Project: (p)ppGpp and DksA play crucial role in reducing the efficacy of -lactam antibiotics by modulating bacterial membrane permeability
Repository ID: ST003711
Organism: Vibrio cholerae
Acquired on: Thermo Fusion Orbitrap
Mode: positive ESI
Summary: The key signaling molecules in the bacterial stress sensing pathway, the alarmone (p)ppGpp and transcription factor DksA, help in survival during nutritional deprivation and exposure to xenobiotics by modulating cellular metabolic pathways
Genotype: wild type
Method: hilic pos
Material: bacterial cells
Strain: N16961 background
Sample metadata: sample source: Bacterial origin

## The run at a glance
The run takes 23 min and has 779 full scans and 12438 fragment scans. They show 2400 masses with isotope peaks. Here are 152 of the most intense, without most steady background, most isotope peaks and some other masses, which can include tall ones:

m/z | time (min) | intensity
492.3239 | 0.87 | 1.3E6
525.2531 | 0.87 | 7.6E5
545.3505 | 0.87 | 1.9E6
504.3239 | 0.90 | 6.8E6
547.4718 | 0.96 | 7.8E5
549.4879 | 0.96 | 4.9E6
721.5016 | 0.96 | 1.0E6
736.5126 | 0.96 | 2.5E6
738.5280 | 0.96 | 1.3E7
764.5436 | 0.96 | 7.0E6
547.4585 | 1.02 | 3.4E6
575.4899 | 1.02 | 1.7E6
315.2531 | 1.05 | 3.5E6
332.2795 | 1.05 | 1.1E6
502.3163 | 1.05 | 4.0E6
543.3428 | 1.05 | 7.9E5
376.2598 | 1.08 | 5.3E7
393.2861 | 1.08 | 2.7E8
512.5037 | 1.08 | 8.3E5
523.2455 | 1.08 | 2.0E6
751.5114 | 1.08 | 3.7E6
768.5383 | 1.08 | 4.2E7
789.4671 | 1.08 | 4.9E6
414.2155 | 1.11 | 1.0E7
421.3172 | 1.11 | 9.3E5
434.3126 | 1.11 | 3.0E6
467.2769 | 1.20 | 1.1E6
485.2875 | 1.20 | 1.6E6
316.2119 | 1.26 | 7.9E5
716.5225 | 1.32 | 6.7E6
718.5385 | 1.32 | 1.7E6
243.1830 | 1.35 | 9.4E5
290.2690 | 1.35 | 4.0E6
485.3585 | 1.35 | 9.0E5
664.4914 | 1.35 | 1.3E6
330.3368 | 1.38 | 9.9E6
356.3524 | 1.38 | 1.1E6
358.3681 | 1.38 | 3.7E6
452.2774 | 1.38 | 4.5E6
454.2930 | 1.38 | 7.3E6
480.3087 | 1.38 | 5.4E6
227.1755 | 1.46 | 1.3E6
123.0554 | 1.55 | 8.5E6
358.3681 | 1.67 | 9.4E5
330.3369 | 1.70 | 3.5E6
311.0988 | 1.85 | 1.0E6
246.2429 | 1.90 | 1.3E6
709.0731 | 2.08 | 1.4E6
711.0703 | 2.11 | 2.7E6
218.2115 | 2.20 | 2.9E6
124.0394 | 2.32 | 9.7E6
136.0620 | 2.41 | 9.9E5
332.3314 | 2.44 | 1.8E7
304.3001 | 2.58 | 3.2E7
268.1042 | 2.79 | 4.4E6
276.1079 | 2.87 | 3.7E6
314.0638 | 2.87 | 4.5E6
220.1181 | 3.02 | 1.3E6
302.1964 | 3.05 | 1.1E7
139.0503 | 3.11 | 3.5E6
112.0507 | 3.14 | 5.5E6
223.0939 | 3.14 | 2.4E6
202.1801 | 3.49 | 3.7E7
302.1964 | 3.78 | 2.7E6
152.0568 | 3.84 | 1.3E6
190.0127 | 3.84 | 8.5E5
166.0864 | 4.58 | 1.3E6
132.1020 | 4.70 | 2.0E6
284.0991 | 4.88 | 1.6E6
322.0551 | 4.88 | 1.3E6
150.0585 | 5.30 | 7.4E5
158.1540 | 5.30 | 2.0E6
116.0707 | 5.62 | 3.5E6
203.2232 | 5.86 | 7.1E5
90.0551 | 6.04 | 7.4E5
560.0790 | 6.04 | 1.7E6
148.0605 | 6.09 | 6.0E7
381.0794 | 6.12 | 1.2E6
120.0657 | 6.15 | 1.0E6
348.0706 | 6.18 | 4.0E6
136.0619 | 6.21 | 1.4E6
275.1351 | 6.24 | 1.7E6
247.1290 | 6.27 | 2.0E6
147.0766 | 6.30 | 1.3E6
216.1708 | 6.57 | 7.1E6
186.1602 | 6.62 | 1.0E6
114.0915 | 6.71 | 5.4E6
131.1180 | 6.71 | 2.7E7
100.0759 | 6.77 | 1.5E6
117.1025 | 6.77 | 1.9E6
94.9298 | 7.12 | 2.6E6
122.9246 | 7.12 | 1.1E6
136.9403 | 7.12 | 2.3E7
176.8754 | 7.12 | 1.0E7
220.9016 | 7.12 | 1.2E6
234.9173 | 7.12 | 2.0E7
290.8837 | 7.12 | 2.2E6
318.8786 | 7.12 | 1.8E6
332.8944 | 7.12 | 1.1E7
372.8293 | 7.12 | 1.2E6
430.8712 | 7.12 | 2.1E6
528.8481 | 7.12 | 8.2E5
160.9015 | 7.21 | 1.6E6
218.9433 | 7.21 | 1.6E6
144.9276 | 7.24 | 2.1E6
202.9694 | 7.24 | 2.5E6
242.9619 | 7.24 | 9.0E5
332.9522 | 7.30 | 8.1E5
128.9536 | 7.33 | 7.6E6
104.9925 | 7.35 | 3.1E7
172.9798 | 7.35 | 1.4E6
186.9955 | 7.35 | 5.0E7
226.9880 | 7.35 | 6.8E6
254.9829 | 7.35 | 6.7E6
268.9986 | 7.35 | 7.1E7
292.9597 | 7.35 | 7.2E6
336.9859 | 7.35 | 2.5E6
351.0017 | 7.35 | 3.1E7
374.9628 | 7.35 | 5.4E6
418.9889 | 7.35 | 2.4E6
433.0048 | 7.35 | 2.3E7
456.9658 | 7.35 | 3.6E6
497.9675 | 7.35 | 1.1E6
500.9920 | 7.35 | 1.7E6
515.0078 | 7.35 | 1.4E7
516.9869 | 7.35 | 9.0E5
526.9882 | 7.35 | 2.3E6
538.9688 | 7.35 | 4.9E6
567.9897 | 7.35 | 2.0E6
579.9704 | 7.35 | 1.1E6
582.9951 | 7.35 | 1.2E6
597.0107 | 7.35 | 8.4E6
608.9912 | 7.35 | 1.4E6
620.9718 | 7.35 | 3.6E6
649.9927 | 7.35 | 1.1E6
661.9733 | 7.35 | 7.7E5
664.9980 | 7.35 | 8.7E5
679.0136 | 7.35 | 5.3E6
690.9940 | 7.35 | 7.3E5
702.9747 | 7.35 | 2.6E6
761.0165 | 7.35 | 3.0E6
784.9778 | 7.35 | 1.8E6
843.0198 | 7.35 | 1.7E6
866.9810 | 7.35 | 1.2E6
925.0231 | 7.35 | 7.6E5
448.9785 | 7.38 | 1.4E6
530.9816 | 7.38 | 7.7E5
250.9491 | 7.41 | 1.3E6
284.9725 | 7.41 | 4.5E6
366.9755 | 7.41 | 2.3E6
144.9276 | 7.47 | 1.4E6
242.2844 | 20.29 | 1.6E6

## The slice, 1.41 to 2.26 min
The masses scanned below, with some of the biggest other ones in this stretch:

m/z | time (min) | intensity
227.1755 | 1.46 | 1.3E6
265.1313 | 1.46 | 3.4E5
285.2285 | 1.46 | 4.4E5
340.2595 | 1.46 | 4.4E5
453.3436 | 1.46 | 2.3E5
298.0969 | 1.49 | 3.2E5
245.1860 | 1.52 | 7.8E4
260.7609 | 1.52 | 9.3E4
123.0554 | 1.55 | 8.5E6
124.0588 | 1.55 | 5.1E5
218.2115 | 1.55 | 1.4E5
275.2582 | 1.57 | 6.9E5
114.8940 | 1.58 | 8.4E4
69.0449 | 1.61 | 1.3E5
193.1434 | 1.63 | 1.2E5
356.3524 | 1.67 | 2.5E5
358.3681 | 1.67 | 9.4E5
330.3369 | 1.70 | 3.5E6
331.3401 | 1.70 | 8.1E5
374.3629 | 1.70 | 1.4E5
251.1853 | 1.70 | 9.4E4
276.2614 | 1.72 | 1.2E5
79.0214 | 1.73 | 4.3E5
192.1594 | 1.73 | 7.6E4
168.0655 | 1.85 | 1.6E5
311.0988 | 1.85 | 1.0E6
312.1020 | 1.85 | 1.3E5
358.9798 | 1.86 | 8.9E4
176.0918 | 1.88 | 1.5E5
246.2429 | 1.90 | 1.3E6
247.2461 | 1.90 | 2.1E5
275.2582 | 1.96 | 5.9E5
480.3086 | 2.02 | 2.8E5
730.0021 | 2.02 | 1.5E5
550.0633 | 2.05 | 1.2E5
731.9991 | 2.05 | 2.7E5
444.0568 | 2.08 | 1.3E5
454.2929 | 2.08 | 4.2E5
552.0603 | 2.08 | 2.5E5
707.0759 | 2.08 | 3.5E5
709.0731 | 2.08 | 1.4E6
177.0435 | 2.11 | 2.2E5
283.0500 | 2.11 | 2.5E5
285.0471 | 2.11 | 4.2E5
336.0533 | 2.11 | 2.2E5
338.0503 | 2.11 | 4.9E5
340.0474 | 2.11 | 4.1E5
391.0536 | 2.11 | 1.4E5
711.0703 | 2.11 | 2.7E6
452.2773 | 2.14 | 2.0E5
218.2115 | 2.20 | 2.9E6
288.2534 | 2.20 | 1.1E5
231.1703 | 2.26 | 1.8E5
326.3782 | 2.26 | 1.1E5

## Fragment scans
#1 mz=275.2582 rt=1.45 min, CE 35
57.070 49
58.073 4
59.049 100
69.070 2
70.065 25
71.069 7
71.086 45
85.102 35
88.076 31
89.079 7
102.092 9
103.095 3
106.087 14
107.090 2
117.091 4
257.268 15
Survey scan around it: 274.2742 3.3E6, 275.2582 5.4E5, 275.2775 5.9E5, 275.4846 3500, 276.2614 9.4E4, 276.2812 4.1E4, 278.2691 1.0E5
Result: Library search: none. Formula: undetermined. Low-mass fragments fit 85.102 C6H13+, 71.086 C5H11+, 70.065 C4H8N+, 59.049 C3H7O+, 57.070 C4H9+. The spectrum may be mixed.

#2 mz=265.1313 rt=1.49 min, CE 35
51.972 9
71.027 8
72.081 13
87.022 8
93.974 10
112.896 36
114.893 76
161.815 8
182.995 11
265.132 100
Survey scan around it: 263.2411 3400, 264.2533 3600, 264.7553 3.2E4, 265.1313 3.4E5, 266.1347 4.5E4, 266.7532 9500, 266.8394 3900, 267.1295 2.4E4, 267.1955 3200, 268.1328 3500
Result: Ion formula C12H22KN2O2+; adduct and structure open. This ion alone may not settle the call. Some main peaks are unassigned, so the spectrum may be mixed.

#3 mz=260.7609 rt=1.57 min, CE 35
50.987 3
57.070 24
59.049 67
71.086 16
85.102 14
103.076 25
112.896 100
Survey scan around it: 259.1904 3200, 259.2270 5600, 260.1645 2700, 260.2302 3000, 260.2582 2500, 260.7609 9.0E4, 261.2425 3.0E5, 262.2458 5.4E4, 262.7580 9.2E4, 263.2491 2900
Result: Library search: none. Formula: undetermined. Low-mass fragments fit 59.049 C3H7O+, 57.070 C4H9+. The spectrum may be mixed.

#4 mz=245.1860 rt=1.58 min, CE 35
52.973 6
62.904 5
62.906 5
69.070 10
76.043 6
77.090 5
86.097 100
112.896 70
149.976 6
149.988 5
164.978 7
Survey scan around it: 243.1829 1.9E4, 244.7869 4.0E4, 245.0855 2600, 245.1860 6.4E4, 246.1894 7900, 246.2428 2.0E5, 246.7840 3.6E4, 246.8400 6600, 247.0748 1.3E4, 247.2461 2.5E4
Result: Best ion formula, uncertain: C12H25N2O3+. Likely class: Carboxylic acids and derivatives.
Peaks:
- 69.070: C5H9+ (C7H16N2O3 lost)
- 86.097: C5H12N+ (C7H13NO3 lost)
Chance of each structure for C12H24N2O3 [M+H]+:
- H-Leu-Ile-OH, CCC(C)C(NC(=O)C(N)CC(C)C)C(=O)O: 0.15
- Isoleucylisoleucine, CCC(C)C(N)C(=O)NC(C(=O)O)C(C)CC: 0.06
- H-Ile-Leu-OH, CCC(C)C(N)C(=O)NC(CC(C)C)C(=O)O: 0.05
- Leucylleucine, CC(C)CC(N)C(=O)NC(CC(C)C)C(=O)O: 0.04
- not listed: 0.70

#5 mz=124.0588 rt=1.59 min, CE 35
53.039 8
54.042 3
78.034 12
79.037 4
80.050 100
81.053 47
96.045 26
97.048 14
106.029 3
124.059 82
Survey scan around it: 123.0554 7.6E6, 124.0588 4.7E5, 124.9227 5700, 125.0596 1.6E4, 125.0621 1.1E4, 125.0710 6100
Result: Likely Nicotinamide, NC(=O)c1cccnc1 (C6H6N2O, [M+H]+). What was isolated is the M+1 isotope of that ion.

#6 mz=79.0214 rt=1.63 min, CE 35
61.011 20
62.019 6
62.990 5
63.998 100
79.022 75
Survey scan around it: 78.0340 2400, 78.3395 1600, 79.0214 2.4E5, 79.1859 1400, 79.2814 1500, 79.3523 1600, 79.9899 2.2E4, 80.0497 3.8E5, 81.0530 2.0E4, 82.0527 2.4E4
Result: Likely Dimethyl sulfoxide, C[S+](C)[O-] (C2H6OS, [M+H]+). A better scan would help confirm this.
Peaks:
- 61.011: C2H5S+ (H2O lost)
- 62.990: CH3OS+ (CH4 lost)
- 79.022: C2H7OS+ precursor
Chance of each structure for C2H6OS [M+H]+:
- Dimethyl sulfoxide, C[S+](C)[O-]: 0.84
- not listed: 0.16

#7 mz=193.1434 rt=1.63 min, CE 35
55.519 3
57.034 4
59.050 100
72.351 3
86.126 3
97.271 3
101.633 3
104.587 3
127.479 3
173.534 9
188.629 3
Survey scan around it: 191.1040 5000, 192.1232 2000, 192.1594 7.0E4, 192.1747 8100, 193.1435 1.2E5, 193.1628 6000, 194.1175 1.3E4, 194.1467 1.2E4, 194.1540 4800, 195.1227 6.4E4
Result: C9H21O4+; most likely C9H20O4 as [M+H]+. No structure assigned. Likely class: Organooxygen compounds.
Peaks:
- 59.050: C3H7O+ (C6H14O3 lost)
Chance of each structure for C9H20O4 [M+H]+:
- 2-[2-(2-hydroxypropoxy)propoxy]propan-1-ol, CC(O)COC(C)COC(C)CO: 0.19
- 1-[2-(2-hydroxypropoxy)propoxy]propan-2-ol, CC(O)COCC(C)OCC(C)O: 0.10
- 3-[3-(3-hydroxypropoxy)propoxy]propan-1-ol, OCCCOCCCOCCCO: 0.07
- not listed: 0.64

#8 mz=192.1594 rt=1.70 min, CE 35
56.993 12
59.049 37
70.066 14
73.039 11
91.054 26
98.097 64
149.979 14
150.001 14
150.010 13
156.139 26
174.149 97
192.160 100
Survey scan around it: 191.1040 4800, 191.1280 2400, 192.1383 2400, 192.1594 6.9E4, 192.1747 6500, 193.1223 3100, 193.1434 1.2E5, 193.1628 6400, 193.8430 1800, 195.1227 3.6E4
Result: Tentatively Triisopropanolamine, CC(O)CN(CC(C)O)CC(C)O (C9H21NO3, [M+H]+).
Peaks:
- 59.049: C3H7O+ (C6H15NO2 lost)
- 70.066: C4H8N+
- 91.054: C7H7+
- 98.097: C6H12N+
- 156.139: C9H18NO+ (2 H2O lost)
- 174.149: C9H20NO2+ (H2O lost)
- 192.160: C9H22NO3+ precursor
Chance of each structure for C9H21NO3 [M+H]+:
- Triisopropanolamine, CC(O)CN(CC(C)O)CC(C)O: 0.55
- not listed: 0.45

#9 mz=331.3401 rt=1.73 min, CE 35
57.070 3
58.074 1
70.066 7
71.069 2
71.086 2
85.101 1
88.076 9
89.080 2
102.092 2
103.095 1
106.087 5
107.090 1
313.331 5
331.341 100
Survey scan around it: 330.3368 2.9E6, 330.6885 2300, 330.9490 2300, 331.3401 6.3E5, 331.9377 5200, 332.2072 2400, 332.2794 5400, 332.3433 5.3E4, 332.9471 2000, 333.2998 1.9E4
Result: Ion formula C20H44NO2+; adduct and structure open. What was isolated is the M+1 isotope of that ion.

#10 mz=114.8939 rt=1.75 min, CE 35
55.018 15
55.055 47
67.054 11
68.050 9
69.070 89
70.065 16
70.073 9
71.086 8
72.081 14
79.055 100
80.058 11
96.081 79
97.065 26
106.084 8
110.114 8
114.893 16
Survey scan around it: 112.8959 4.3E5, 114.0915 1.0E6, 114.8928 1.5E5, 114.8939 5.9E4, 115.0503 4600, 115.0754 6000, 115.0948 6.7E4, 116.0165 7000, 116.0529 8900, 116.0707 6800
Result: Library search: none. Formula: undetermined. The spectrum may be mixed.

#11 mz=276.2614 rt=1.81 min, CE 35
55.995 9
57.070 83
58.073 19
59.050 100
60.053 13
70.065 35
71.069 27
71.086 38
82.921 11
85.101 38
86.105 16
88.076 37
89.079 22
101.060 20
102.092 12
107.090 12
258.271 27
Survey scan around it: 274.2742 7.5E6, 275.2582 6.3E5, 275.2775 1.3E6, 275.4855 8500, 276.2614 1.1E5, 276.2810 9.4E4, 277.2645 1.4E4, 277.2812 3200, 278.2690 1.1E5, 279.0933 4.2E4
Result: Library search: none. Formula: undetermined. Low-mass fragments fit 71.086 C5H11+, 70.065 C4H8N+, 59.050 C3H7O+, 57.070 C4H9+.

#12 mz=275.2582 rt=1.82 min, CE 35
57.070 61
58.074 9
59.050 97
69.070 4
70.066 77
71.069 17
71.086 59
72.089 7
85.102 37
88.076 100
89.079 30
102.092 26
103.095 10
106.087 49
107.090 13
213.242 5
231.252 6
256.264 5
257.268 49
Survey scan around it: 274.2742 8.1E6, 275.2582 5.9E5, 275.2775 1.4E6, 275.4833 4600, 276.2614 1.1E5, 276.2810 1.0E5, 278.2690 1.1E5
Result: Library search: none. Formula: undetermined. Low-mass fragments fit 85.102 C6H13+, 71.086 C5H11+, 70.066 C4H8N+, 59.050 C3H7O+, 57.070 C4H9+. The spectrum may be mixed.

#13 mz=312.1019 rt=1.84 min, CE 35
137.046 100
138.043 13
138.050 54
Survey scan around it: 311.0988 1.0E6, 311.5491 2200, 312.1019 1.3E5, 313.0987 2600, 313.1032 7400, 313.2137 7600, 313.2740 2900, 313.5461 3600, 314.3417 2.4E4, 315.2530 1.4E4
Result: C12H15N4O6+; most likely C12H14N4O6 as [M+H]+. No structure assigned. What was isolated is the M+1 isotope of that ion.

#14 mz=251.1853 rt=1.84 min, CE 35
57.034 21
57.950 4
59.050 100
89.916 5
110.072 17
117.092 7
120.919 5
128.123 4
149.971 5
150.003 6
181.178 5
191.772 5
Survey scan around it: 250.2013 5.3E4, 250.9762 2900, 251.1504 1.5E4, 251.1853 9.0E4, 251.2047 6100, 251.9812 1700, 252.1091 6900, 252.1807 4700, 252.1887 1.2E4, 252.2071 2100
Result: Tentatively Tetrapropylene glycol, CC(O)COC(C)COC(C)COC(C)CO (C12H26O5, [M+H]+). A better scan would help confirm this.
Peaks:
- 57.034: C3H5O+
- 59.050: C3H7O+ (C9H20O4 lost)
- 117.092: C6H13O2+ (C6H14O3 lost)
Chance of each structure for C12H26O5 [M+H]+:
- Tetrapropylene glycol, CC(O)COC(C)COC(C)COC(C)CO: 0.61
- CC(O)COC(C)COCC(C)OCC(C)O: 0.06
- CCC(O)OC(C)COCC(C)OC(O)CC: 0.03
- not listed: 0.30

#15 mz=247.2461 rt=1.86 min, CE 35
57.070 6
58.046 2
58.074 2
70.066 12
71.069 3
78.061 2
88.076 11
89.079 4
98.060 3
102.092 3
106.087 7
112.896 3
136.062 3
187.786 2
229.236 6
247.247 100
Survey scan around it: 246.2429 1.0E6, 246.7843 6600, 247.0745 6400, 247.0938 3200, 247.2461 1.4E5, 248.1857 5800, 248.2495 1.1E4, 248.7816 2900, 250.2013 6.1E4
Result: Best ion formula, uncertain: C14H32NO2+. What was isolated is the M+1 isotope of that ion.

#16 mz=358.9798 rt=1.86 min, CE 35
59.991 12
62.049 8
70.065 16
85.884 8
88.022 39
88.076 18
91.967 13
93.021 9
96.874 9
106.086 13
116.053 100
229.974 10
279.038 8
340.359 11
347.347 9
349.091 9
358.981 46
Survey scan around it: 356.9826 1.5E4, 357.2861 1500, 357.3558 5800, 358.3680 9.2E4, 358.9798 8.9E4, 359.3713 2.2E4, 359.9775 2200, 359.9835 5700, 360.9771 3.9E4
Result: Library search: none. Formula: undetermined. Low-mass fragments fit 106.086 C4H12NO2+, 88.076 C4H10NO+, 70.065 C4H8N+. The spectrum may be mixed.

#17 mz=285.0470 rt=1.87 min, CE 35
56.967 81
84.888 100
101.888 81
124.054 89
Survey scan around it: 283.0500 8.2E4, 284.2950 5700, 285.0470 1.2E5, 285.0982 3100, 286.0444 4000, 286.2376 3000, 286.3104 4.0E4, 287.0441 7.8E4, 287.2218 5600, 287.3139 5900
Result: Reads as inorganic or metal-containing ion.

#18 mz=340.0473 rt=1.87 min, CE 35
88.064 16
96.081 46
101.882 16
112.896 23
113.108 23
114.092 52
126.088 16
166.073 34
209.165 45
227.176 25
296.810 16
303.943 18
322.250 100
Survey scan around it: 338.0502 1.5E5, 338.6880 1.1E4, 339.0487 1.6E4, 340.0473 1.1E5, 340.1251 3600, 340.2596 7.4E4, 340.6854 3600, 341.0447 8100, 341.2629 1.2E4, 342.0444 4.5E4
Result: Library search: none. Formula: undetermined. Low-mass fragments fit 166.073 C6H8N5O+, 114.092 C6H12NO+, 113.108 C6H13N2+, 96.081 C6H10N+.

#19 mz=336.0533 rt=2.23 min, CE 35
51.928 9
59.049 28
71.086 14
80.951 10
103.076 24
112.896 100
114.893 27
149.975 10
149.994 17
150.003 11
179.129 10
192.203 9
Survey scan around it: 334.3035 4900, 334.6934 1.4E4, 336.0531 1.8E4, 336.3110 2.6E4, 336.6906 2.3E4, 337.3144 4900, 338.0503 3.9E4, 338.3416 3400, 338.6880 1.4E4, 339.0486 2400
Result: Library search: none. Formula: undetermined. Low-mass fragments fit 103.076 C5H11O2+, 71.086 C5H11+, 59.049 C3H7O+. The spectrum may be mixed.

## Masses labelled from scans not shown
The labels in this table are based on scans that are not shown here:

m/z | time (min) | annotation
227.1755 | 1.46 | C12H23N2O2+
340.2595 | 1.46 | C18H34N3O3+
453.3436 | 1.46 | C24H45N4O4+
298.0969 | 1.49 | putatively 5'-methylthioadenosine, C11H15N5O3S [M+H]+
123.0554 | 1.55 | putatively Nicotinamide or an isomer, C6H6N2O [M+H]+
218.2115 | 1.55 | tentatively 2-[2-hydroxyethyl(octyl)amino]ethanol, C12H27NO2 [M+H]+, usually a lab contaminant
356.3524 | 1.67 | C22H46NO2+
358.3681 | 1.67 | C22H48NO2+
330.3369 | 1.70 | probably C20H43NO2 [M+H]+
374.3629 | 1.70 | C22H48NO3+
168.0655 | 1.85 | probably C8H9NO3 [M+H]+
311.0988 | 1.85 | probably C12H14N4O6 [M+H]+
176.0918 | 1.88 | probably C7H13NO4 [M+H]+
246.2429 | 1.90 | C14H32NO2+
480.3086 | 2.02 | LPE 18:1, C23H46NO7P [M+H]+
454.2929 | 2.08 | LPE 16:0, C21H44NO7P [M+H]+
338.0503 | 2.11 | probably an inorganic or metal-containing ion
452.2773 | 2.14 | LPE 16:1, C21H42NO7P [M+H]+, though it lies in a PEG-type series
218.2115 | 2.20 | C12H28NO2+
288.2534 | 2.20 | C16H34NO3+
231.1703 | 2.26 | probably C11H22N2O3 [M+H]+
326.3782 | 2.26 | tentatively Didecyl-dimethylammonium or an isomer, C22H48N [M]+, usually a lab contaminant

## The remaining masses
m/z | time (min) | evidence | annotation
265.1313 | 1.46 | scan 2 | probably C12H22KN2O2+ (the spectrum may be mixed)
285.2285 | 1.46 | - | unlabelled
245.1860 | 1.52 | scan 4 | tentatively C12H25N2O3+
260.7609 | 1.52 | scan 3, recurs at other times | unlabelled (perhaps background, or a peak's tail)
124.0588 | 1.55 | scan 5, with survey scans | probably an isotope peak of 123.0554
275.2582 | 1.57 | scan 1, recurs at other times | unlabelled (perhaps background, or a peak's tail)
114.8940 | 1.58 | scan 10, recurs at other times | unlabelled (perhaps background, or a peak's tail)
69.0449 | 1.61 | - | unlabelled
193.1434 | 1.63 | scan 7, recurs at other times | probably C9H20O4 [M+H]+ (perhaps background, or a peak's tail)
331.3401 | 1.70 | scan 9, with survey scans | probably an isotope peak of 330.3369
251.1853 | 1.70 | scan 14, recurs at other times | tentatively Tetrapropylene glycol, C12H26O5 [M+H]+, usually a lab contaminant (perhaps background, or a peak's tail)
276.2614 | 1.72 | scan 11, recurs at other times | unlabelled (perhaps background, or a peak's tail)
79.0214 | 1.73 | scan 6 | likely Dimethyl sulfoxide, C2H6OS [M+H]+, usually a lab contaminant
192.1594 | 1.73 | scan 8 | tentatively Triisopropanolamine, C9H21NO3 [M+H]+, usually a lab contaminant
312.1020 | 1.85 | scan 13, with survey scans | probably an isotope peak of 311.0988
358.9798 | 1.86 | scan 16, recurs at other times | unlabelled (perhaps background, or a peak's tail)
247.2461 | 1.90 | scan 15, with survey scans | probably an isotope peak of 246.2429
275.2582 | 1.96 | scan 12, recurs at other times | unlabelled (perhaps background, or a peak's tail)
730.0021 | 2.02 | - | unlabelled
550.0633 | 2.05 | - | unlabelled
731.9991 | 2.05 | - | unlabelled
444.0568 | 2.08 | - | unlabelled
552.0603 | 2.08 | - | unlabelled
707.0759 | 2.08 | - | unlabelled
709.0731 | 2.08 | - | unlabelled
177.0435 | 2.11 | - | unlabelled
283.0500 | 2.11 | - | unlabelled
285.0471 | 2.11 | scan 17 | probably an inorganic or metal-containing ion
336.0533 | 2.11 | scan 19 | unlabelled
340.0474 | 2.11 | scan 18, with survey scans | probably an isotope peak of 338.0503
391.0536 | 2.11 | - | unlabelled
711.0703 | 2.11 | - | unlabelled